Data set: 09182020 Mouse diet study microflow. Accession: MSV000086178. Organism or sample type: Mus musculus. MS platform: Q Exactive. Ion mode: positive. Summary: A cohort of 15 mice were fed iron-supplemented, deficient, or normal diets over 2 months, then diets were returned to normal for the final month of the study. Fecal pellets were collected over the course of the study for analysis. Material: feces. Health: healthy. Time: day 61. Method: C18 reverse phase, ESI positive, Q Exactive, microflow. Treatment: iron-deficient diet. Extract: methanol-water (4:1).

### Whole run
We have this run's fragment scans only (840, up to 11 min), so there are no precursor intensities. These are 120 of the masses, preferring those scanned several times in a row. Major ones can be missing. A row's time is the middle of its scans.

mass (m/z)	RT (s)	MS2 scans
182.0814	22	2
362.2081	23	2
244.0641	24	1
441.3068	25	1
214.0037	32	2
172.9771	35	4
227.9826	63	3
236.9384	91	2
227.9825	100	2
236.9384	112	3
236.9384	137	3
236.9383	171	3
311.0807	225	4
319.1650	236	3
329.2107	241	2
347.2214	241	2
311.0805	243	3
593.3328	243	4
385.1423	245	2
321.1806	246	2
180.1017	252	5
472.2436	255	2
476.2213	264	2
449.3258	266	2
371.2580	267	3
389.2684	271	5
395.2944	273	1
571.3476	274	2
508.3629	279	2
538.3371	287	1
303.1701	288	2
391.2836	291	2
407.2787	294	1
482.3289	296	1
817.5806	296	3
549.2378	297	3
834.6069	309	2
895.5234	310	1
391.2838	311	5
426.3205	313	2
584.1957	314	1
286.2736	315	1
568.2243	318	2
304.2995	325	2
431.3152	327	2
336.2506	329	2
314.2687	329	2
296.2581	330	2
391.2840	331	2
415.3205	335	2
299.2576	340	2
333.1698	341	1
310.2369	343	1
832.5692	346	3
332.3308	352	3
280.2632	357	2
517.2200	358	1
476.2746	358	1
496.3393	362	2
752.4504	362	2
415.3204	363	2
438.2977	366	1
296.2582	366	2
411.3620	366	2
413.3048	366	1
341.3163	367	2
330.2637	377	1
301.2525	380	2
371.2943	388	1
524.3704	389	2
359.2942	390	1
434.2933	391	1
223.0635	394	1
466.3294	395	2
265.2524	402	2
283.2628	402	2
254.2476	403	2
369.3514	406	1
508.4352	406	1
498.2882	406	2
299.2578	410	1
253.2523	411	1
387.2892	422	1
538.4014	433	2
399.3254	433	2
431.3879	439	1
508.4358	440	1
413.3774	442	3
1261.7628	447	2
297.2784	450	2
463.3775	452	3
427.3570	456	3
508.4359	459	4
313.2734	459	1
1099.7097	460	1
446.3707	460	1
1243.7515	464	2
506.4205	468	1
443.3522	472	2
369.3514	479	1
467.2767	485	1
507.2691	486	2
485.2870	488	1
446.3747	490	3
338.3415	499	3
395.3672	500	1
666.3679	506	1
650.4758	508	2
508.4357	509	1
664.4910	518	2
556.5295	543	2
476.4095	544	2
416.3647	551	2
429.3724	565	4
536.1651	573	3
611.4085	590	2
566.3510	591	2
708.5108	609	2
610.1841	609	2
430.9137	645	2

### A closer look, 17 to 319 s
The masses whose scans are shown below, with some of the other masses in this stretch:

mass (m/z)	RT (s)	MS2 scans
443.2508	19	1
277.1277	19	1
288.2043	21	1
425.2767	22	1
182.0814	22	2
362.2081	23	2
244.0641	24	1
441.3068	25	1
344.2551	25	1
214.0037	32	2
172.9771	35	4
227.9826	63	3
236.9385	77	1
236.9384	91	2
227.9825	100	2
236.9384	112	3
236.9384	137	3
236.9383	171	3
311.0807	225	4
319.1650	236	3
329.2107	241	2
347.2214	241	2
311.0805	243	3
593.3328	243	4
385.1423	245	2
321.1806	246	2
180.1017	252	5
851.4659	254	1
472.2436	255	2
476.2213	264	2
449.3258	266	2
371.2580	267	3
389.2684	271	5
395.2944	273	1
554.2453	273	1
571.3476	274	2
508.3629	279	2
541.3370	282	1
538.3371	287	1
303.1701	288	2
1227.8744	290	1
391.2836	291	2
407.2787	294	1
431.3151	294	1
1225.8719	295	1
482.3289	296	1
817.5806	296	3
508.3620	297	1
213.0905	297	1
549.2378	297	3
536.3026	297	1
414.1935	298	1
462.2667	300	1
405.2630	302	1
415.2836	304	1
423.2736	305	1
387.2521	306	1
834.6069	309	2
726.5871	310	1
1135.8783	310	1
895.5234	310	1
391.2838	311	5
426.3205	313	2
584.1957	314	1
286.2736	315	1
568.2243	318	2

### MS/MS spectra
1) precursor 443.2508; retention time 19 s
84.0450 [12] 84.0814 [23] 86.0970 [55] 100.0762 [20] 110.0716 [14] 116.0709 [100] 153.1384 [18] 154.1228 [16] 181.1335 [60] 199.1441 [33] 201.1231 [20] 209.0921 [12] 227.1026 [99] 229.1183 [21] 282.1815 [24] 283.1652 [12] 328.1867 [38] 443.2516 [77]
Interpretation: C20H35N4O7+; most likely C20H34N4O7 as [M+H]+. No structure assigned.
Peak formulas, by exact mass:
84.0450 C4H6NO+
84.0814 C5H10N+
86.0970 C5H12N+
100.0762 C5H10NO+
110.0716 C5H8N3+
116.0709 C5H10NO2+
153.1384 C9H17N2+
154.1228 C9H16NO+
181.1335 C10H17N2O+
199.1441 C10H19N2O2+
201.1231 C9H17N2O3+
209.0921 C10H13N2O3+
227.1026 C10H15N2O4+
229.1183 C10H17N2O4+
282.1815 C14H24N3O3+ loss of C6H11NO4
283.1652 C14H23N2O4+ loss of C6H12N2O3
328.1867 C15H26N3O5+ loss of C5H9NO2
443.2516 precursor

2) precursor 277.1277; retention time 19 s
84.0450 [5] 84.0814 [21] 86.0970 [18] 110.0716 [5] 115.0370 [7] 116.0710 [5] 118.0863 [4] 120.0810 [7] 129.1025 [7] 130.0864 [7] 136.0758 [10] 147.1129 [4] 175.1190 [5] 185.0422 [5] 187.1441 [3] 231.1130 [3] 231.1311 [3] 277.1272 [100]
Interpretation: Small ions: 147.1129 C6H15N2O2+, 136.0758 C8H10NO+, 130.0864 C6H12NO2+, 129.1025 C6H13N2O+, 120.0810 C8H10N+, 118.0863 C5H12NO2+, 116.0710 C5H10NO2+, 110.0716 C5H8N3+, 86.0970 C5H12N+, 84.0814 C5H10N+, 84.0450 C4H6NO+. Formula: undetermined. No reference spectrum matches.

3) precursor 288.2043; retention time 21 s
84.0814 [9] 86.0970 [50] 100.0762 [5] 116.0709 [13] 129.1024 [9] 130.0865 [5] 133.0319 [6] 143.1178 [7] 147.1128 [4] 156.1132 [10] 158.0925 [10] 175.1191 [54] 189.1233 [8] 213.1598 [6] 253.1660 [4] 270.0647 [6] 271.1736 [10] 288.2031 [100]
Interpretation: C12H26N5O3+; most likely C12H25N5O3 as [M+H]+. No structure assigned.
Chance of each structure for C12H25N5O3 [M+H]+:
LR dipeptide, CC(C)CC(N)C(=O)NC(CCCN=C(N)N)C(=O)O (0.24)
isoleucylarginine, CCC(C)C(N)C(=O)NC(CCCN=C(N)N)C(=O)O (0.13)
other (0.63)
Peak formulas, by exact mass:
84.0814 C5H10N+
86.0970 C5H12N+
100.0762 C5H10NO+ loss of C7H16N4O2
116.0709 C5H10NO2+ loss of C7H16N4O
129.1024 C6H13N2O+ loss of C6H13N3O2
130.0865 C6H12NO2+ loss of C6H14N4O
143.1178 C7H15N2O+ loss of C5H11N3O2
147.1128 C6H15N2O2+ loss of C6H11N3O
156.1132 C7H14N3O+ loss of C5H12N2O2
158.0925 C6H12N3O2+ loss of C6H14N2O
175.1191 C6H15N4O2+ loss of C6H11NO
189.1233 C8H17N2O3+ loss of C4H9N3
213.1598 C11H21N2O2+ loss of CH5N3O
253.1660 C12H21N4O2+ loss of H2O + NH3
288.2031 precursor

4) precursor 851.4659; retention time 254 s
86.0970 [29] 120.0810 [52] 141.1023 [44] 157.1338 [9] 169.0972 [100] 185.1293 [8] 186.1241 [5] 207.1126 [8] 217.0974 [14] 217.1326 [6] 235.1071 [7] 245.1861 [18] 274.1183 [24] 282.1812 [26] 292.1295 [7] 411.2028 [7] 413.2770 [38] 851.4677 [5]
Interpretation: C43H63N8O10+; most likely C43H62N8O10 as [M+H]+. No structure assigned.
Chance of each structure for C43H62N8O10 [M+H]+:
CC(C)CC(NC(=O)C(CC(C)C)NC(=O)C(C)NC(=O)C1CCCN1C(=O)C(Cc1ccccc1)NC(=O)CNC(=O)C(CO)NC(=O)C(N)Cc1ccccc1)C(=O)O (in silico) (0.10)
other (0.90)
Peak formulas, by exact mass:
86.0970 C5H12N+
120.0810 C8H10N+
141.1023 C7H13N2O+
157.1338 C8H17N2O+
169.0972 C8H13N2O2+
185.1293 C9H17N2O2+
186.1241 C8H16N3O2+
207.1126 C11H15N2O2+
217.0974 C12H13N2O2+
245.1861 C12H25N2O3+
274.1183 C14H16N3O3+
282.1812 C14H24N3O3+
292.1295 C14H18N3O4+
851.4677 precursor

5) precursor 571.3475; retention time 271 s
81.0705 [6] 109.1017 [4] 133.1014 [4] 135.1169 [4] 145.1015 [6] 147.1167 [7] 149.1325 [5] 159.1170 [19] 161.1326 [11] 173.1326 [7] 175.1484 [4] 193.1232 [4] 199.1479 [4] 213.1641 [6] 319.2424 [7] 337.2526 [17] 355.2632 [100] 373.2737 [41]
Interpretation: C30H51O10+; most likely C30H50O10 as [M+H]+. No structure assigned. Some main peaks are unassigned, so the spectrum may be mixed.

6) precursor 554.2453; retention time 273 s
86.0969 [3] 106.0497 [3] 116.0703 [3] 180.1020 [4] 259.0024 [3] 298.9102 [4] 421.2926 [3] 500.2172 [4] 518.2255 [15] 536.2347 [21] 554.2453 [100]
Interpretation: Precursor loses H2O to 536.2347, 2 H2O to 518.2255. Candidate ion formulas, none certain: C23H40NO14+ 0.77. Top candidate: [M+H]+ of C23H39NO14. Under C23H40NO14+: assigned product ions: 536.2347 C23H38NO13+, 518.2255 C23H36NO12+, 180.1020 C10H14NO2+, 116.0703 C5H10NO2+, 106.0497 C3H8NO3+, 86.0969 C5H12N+. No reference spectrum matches.

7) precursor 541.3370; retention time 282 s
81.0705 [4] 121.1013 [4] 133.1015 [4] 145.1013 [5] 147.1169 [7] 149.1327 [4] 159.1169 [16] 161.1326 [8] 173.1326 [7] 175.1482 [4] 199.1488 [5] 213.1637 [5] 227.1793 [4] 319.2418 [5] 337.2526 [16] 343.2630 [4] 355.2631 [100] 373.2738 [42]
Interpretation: C29H49O9+; most likely C29H48O9 as [M+H]+. No structure assigned. Some main peaks are unassigned, so the spectrum may be mixed.

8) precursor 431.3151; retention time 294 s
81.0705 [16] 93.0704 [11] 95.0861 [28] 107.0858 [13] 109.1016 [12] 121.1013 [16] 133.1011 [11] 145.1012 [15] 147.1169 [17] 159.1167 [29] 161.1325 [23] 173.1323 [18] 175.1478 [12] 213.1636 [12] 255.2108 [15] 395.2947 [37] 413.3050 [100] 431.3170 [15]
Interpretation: Composition C27H43O4+; not identified further.
Peak formulas, by exact mass:
81.0705 C6H9+
93.0704 C7H9+
95.0861 C7H11+
107.0858 C8H11+
109.1016 C8H13+
121.1013 C9H13+
133.1011 C10H13+
145.1012 C11H13+
147.1169 C11H15+
159.1167 C12H15+
161.1325 C12H17+
173.1323 C13H17+
175.1478 C13H19+
213.1636 C16H21+
255.2108 C19H27+ loss of C8H16O4
395.2947 C27H39O2+ loss of 2 H2O
413.3050 C27H41O3+ loss of H2O
431.3170 precursor

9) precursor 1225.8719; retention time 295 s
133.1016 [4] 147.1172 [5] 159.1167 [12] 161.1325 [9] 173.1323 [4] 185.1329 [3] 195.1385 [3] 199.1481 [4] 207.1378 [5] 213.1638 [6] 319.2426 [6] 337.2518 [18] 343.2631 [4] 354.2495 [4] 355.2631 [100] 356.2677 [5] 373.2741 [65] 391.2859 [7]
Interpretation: Small ions: 161.1325 C12H17+, 159.1167 C12H15+, 147.1172 C11H15+. Formula: undetermined. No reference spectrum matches.

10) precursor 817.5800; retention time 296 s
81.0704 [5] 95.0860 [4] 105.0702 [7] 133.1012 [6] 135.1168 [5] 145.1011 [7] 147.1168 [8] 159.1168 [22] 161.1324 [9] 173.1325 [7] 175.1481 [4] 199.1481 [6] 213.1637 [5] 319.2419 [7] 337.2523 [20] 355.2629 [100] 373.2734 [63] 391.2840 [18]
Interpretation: Composition C48H81O10+; not identified further. Likely class: Steroids and steroid derivatives.
Peak formulas, by exact mass:
81.0704 C6H9+
105.0702 C8H9+
133.1012 C10H13+
135.1168 C10H15+
145.1011 C11H13+
147.1168 C11H15+
159.1168 C12H15+
161.1324 C12H17+
173.1325 C13H17+
199.1481 C15H19+
213.1637 C16H21+
319.2419 C24H31+
337.2523 C24H33O+
355.2629 C24H35O2+
373.2734 C24H37O3+
391.2840 C24H39O4+

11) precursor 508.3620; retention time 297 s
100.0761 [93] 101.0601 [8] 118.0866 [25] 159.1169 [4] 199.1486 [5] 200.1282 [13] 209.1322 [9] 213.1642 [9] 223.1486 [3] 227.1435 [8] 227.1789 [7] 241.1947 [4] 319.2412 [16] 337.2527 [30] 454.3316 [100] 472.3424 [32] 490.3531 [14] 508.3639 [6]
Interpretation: C29H50NO6+; most likely C29H49NO6 as [M+H]+. No structure assigned. Likely class: Steroids and steroid derivatives.
Peak formulas, by exact mass:
100.0761 C5H10NO+
101.0601 C5H9O2+
118.0866 C5H12NO2+
159.1169 C12H15+
199.1486 C15H19+
200.1282 C10H18NO3+
209.1322 C16H17+
213.1642 C16H21+
227.1435 C16H19O+
227.1789 C17H23+
454.3316 C29H44NO3+ loss of 3 H2O
472.3424 C29H46NO4+ loss of 2 H2O
490.3531 C29H48NO5+ loss of H2O
508.3639 precursor

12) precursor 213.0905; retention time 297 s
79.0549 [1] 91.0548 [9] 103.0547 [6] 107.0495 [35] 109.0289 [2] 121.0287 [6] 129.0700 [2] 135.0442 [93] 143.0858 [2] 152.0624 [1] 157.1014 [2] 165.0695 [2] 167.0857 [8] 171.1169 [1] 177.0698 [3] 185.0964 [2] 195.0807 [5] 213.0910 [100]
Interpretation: Composition C14H13O2+; not identified further. Likely class: Stilbenes.
Peak formulas, by exact mass:
91.0548 C7H7+ loss of C7H6O2
103.0547 C8H7+ loss of C6H6O2
107.0495 C7H7O+ loss of C7H6O
121.0287 C7H5O2+ loss of C7H8
135.0442 C8H7O2+ loss of C6H6
167.0857 C13H11+ loss of CH2O2
195.0807 C14H11O+ loss of H2O
213.0910 precursor

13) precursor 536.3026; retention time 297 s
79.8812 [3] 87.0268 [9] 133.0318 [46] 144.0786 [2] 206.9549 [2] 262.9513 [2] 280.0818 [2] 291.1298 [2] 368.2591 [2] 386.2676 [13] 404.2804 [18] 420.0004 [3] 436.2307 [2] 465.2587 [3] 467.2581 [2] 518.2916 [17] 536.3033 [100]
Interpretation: Candidate ion formulas, none certain: C27H47NNaO6S+ 0.09. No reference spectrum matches.

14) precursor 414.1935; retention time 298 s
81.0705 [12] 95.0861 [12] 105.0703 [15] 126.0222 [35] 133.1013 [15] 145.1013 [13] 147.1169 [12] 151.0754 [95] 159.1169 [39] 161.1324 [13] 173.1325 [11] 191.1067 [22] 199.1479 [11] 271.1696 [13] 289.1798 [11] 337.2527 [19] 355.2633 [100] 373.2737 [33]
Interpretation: Small ions: 173.1325 C13H17+, 161.1324 C12H17+, 159.1169 C12H15+, 147.1169 C11H15+, 145.1013 C11H13+, 133.1013 C10H13+, 105.0703 C8H9+, 95.0861 C7H11+, 81.0705 C6H9+. Formula: undetermined. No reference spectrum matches.

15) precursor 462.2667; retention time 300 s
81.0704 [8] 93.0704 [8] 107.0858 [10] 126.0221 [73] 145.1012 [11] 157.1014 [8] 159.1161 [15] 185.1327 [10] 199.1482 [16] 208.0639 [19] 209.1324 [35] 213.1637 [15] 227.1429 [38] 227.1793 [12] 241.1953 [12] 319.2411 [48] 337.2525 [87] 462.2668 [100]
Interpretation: Best ion formula, uncertain: C26H40NO4S+.
Peak formulas, by exact mass:
81.0704 C6H9+
93.0704 C7H9+
107.0858 C8H11+
126.0221 C2H8NO3S+
145.1012 C11H13+
157.1014 C12H13+
159.1161 C12H15+
185.1327 C14H17+
199.1482 C15H19+
208.0639 C7H14NO4S+
209.1324 C16H17+
213.1637 C16H21+
227.1429 C16H19O+
227.1793 C17H23+
241.1953 C18H25+
337.2525 C24H33O+ loss of C2H7NO3S
462.2668 precursor

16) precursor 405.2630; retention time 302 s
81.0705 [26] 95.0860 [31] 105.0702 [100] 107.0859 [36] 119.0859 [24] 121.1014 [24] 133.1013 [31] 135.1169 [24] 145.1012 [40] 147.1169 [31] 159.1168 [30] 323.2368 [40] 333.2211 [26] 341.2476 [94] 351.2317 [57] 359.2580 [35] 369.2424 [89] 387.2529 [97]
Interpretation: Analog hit: 12-Ketolithocholic acid | CC(CCC(=O)O)C1CCC2C3CCC4CC(O)CCC4(C)C3CC(=O)C12C | [M+H]+ | delta +13.9793 | +O -H2. Likely C24H36O5, observed as [M+H]+. The link is tentative.
Peak formulas, by exact mass:
81.0705 C6H9+
95.0860 C7H11+
105.0702 C8H9+
107.0859 C8H11+
119.0859 C9H11+
121.1014 C9H13+
133.1013 C10H13+
135.1169 C10H15+
145.1012 C11H13+
147.1169 C11H15+
159.1168 C12H15+
323.2368 C23H31O+
333.2211 C24H29O+
341.2476 C23H33O2+ loss of CH2O2 + H2O
351.2317 C24H31O2+ loss of 3 H2O
369.2424 C24H33O3+ loss of 2 H2O
387.2529 C24H35O4+ loss of H2O

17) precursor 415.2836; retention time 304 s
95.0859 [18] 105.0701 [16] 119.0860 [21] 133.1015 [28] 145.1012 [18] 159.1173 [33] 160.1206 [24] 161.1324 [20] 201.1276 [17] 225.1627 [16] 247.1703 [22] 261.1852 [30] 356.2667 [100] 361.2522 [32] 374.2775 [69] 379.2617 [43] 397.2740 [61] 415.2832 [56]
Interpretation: Composition C26H39O4+; not identified further. Likely class: Steroids and steroid derivatives.
Peak formulas, by exact mass:
95.0859 C7H11+
105.0701 C8H9+
119.0860 C9H11+
133.1015 C10H13+
145.1012 C11H13+
159.1173 C12H15+
161.1324 C12H17+
201.1276 C14H17O+
247.1703 C16H23O2+ loss of C10H16O2
261.1852 C17H25O2+ loss of C9H14O2
361.2522 C26H33O+ loss of 3 H2O
397.2740 C26H37O3+ loss of H2O
415.2832 precursor

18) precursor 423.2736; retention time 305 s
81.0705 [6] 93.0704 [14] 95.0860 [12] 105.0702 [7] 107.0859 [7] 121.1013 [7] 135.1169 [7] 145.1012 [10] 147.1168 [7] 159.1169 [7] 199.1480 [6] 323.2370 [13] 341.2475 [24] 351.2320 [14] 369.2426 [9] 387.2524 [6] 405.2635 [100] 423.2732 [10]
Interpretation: C24H39O6+; most likely C24H38O6 as [M+H]+. No structure assigned.
Peak formulas, by exact mass:
81.0705 C6H9+
93.0704 C7H9+
95.0860 C7H11+
105.0702 C8H9+
107.0859 C8H11+
121.1013 C9H13+
135.1169 C10H15+
145.1012 C11H13+
147.1168 C11H15+
159.1169 C12H15+
199.1480 C15H19+
323.2370 C23H31O+
341.2475 C23H33O2+
351.2320 C24H31O2+
369.2426 C24H33O3+ loss of 3 H2O
387.2524 C24H35O4+ loss of 2 H2O
405.2635 C24H37O5+ loss of H2O
423.2732 precursor

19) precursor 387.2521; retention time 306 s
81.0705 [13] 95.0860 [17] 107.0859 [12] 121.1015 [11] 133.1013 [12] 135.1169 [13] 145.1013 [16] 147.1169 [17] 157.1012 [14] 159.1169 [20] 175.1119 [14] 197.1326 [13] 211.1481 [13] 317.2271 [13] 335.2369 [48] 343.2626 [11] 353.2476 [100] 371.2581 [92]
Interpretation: Comes out with scan 16, and the two masses fit one molecule, C24H36O5, as [M+H]+ there and [M+H-H2O]+ here. That would make the ion C24H35O4+.
Peak formulas, by exact mass:
81.0705 C6H9+
95.0860 C7H11+
107.0859 C8H11+
121.1015 C9H13+
133.1013 C10H13+
135.1169 C10H15+
145.1013 C11H13+
147.1169 C11H15+
157.1012 C12H13+
159.1169 C12H15+
175.1119 C12H15O+
197.1326 C15H17+ loss of C9H18O4
211.1481 C16H19+ loss of C8H16O4

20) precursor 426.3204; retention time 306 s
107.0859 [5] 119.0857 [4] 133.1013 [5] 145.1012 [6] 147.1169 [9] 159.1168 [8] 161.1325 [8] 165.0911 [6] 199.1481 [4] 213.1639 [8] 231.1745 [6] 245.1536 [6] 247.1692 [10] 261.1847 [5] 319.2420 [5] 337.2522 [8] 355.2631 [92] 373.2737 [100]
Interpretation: Level 2: cholic acid | C24H40O5 | [M+NH4]+ | C1CC2(C)C(CC1O)CC(O)C1C2CC(O)C2(C)C(C(C)CCC(=O)O)CCC12.
Peak formulas, by exact mass:
107.0859 C8H11+
119.0857 C9H11+
133.1013 C10H13+
145.1012 C11H13+
147.1169 C11H15+
159.1168 C12H15+
161.1325 C12H17+
199.1481 C15H19+
213.1639 C16H21+
337.2522 C24H33O+
355.2631 C24H35O2+
373.2737 C24H37O3+ loss of 2 H2O + NH3

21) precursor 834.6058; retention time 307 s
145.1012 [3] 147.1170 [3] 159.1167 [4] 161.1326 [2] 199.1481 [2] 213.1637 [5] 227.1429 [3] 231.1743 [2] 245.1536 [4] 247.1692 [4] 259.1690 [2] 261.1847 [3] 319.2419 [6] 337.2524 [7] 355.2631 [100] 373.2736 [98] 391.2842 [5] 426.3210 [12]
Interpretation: Comes out with scan 20, and the two masses fit one molecule, C24H40O5, as [M+NH4]+ there and [2M+NH4]+ here. Without that clue: [2M+NH4]+ of C24H40O5; best candidate, uncertain: Muricholic acid, CC(CCC(=O)O)C1CCC2C3C(O)C(O)C4CC(O)CCC4(C)C3CCC12C. This ion alone may not settle the call.
Peak formulas, by exact mass:
159.1167 C12H15+
213.1637 C16H21+
245.1536 C16H21O2+
247.1692 C16H23O2+
319.2419 C24H31+
337.2524 C24H33O+
355.2631 C24H35O2+
373.2736 C24H37O3+
391.2842 C24H39O4+
426.3210 C24H44NO5+

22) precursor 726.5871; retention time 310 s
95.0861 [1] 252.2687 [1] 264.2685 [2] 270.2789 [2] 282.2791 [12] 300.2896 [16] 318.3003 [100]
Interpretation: Best ion formula, uncertain: C42H80NO8+.
Peak formulas, by exact mass:
282.2791 C18H36NO+
300.2896 C18H38NO2+
318.3003 C18H40NO3+

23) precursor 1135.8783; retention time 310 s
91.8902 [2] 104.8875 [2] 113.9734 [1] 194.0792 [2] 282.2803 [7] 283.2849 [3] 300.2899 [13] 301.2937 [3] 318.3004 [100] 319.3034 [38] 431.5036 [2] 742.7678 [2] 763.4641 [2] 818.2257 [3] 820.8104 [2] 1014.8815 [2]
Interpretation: Best ion formula, uncertain: C69H120N2O8P+.
Peak formulas, by exact mass:
282.2803 C18H36NO+
300.2899 C18H38NO2+
318.3004 C18H40NO3+

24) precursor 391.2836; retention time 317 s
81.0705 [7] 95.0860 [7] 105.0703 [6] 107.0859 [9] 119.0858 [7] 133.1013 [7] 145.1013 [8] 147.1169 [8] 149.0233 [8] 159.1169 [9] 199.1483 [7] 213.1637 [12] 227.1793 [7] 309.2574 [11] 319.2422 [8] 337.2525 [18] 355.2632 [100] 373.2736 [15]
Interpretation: Comes out with scan 20, and the two masses fit one molecule, C24H40O5, as [M+NH4]+ there and [M+H-H2O]+ here. Neutral formula C24H40O5 ([M+H-H2O]+); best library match cholic acid, SMILES CC(CCC(=O)O)C1CCC2C3C(O)CC4CC(O)CCC4(C)C3CC(O)C12C.
Peak formulas, by exact mass:
81.0705 C6H9+
95.0860 C7H11+
105.0703 C8H9+
107.0859 C8H11+
119.0858 C9H11+
133.1013 C10H13+
145.1013 C11H13+
147.1169 C11H15+
149.0233 C8H5O3+
159.1169 C12H15+
199.1483 C15H19+ loss of C9H20O4
213.1637 C16H21+ loss of C8H18O4
227.1793 C17H23+ loss of C7H16O4
309.2574 C23H33+
319.2422 C24H31+
337.2525 C24H33O+ loss of 3 H2O
355.2632 C24H35O2+ loss of 2 H2O
373.2736 C24H37O3+ loss of H2O

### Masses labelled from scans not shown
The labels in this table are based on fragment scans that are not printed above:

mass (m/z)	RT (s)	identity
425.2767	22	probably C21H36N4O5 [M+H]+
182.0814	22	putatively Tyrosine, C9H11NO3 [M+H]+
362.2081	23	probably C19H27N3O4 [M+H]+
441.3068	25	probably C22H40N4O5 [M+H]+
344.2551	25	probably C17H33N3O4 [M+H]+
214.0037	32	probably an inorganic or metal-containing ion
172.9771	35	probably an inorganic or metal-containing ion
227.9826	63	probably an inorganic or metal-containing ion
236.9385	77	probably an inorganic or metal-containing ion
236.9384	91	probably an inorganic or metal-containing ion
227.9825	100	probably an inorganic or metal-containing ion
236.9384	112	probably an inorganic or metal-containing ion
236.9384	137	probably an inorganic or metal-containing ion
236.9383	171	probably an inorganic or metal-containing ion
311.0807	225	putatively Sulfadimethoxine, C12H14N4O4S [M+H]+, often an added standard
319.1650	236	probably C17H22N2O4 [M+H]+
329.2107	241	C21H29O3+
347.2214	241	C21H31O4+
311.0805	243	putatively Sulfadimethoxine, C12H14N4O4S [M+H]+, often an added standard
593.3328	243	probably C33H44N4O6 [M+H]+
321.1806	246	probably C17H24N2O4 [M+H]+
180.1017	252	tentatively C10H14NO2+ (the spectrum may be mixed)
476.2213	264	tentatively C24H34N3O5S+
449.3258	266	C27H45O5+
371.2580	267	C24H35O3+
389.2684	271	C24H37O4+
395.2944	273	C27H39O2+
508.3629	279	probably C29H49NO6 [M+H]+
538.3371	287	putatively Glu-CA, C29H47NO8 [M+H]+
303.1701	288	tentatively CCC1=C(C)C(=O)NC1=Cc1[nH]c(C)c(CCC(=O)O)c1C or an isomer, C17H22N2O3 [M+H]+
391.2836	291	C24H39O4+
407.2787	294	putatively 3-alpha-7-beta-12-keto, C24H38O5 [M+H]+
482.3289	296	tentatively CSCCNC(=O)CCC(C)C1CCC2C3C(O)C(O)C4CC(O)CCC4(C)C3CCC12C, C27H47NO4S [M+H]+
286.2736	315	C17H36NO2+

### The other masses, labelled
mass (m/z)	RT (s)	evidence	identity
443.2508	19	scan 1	probably C20H34N4O7 [M+H]+
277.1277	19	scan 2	unassigned
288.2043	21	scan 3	probably C12H25N5O3 [M+H]+
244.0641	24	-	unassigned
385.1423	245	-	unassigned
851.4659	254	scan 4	probably C43H62N8O10 [M+H]+
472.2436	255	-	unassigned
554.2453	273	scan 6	unassigned
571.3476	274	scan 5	probably C30H50O10 [M+H]+ (the spectrum may be mixed)
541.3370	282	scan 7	probably C29H48O9 [M+H]+ (the spectrum may be mixed)
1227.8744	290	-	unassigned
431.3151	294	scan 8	C27H43O4+
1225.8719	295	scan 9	unassigned
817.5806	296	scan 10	C48H81O10+
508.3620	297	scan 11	probably C29H49NO6 [M+H]+
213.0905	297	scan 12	C14H13O2+
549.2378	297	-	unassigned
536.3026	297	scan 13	unassigned
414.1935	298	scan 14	unassigned
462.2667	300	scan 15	tentatively C26H40NO4S+
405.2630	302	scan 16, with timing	probably [M+H-H2O]+ of the molecule that gives 423.2736 (C24H38O6)
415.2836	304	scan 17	C26H39O4+
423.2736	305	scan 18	probably C24H38O6 [M+H]+
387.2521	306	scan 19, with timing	probably [M+H-2H2O]+ of the molecule that gives 423.2736 (C24H38O6)
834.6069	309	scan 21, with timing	tentatively Muricholic acid, C24H40O5 [2M+NH4]+, though it may just be [2M+NH4]+ of the molecule that gives 426.3205 (putatively cholic acid)
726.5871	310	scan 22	tentatively C42H80NO8+
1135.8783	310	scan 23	tentatively C69H120N2O8P+
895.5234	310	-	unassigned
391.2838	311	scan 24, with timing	probably [M+H-H2O]+ of the molecule that gives 426.3205 (putatively cholic acid)
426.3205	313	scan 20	putatively cholic acid, C24H40O5 [M+NH4]+
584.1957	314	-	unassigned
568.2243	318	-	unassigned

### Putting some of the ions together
- At 305 s, 3 masses probably come from one molecule, C24H38O6: 423.2736 [M+H]+, 405.2630 [M+H-H2O]+ and 387.2521 [M+H-2H2O]+.
- At 313 s, 2 masses probably come from one molecule, putatively cholic acid (C24H40O5): 426.3205 [M+NH4]+ and 391.2838 [M+H-H2O]+.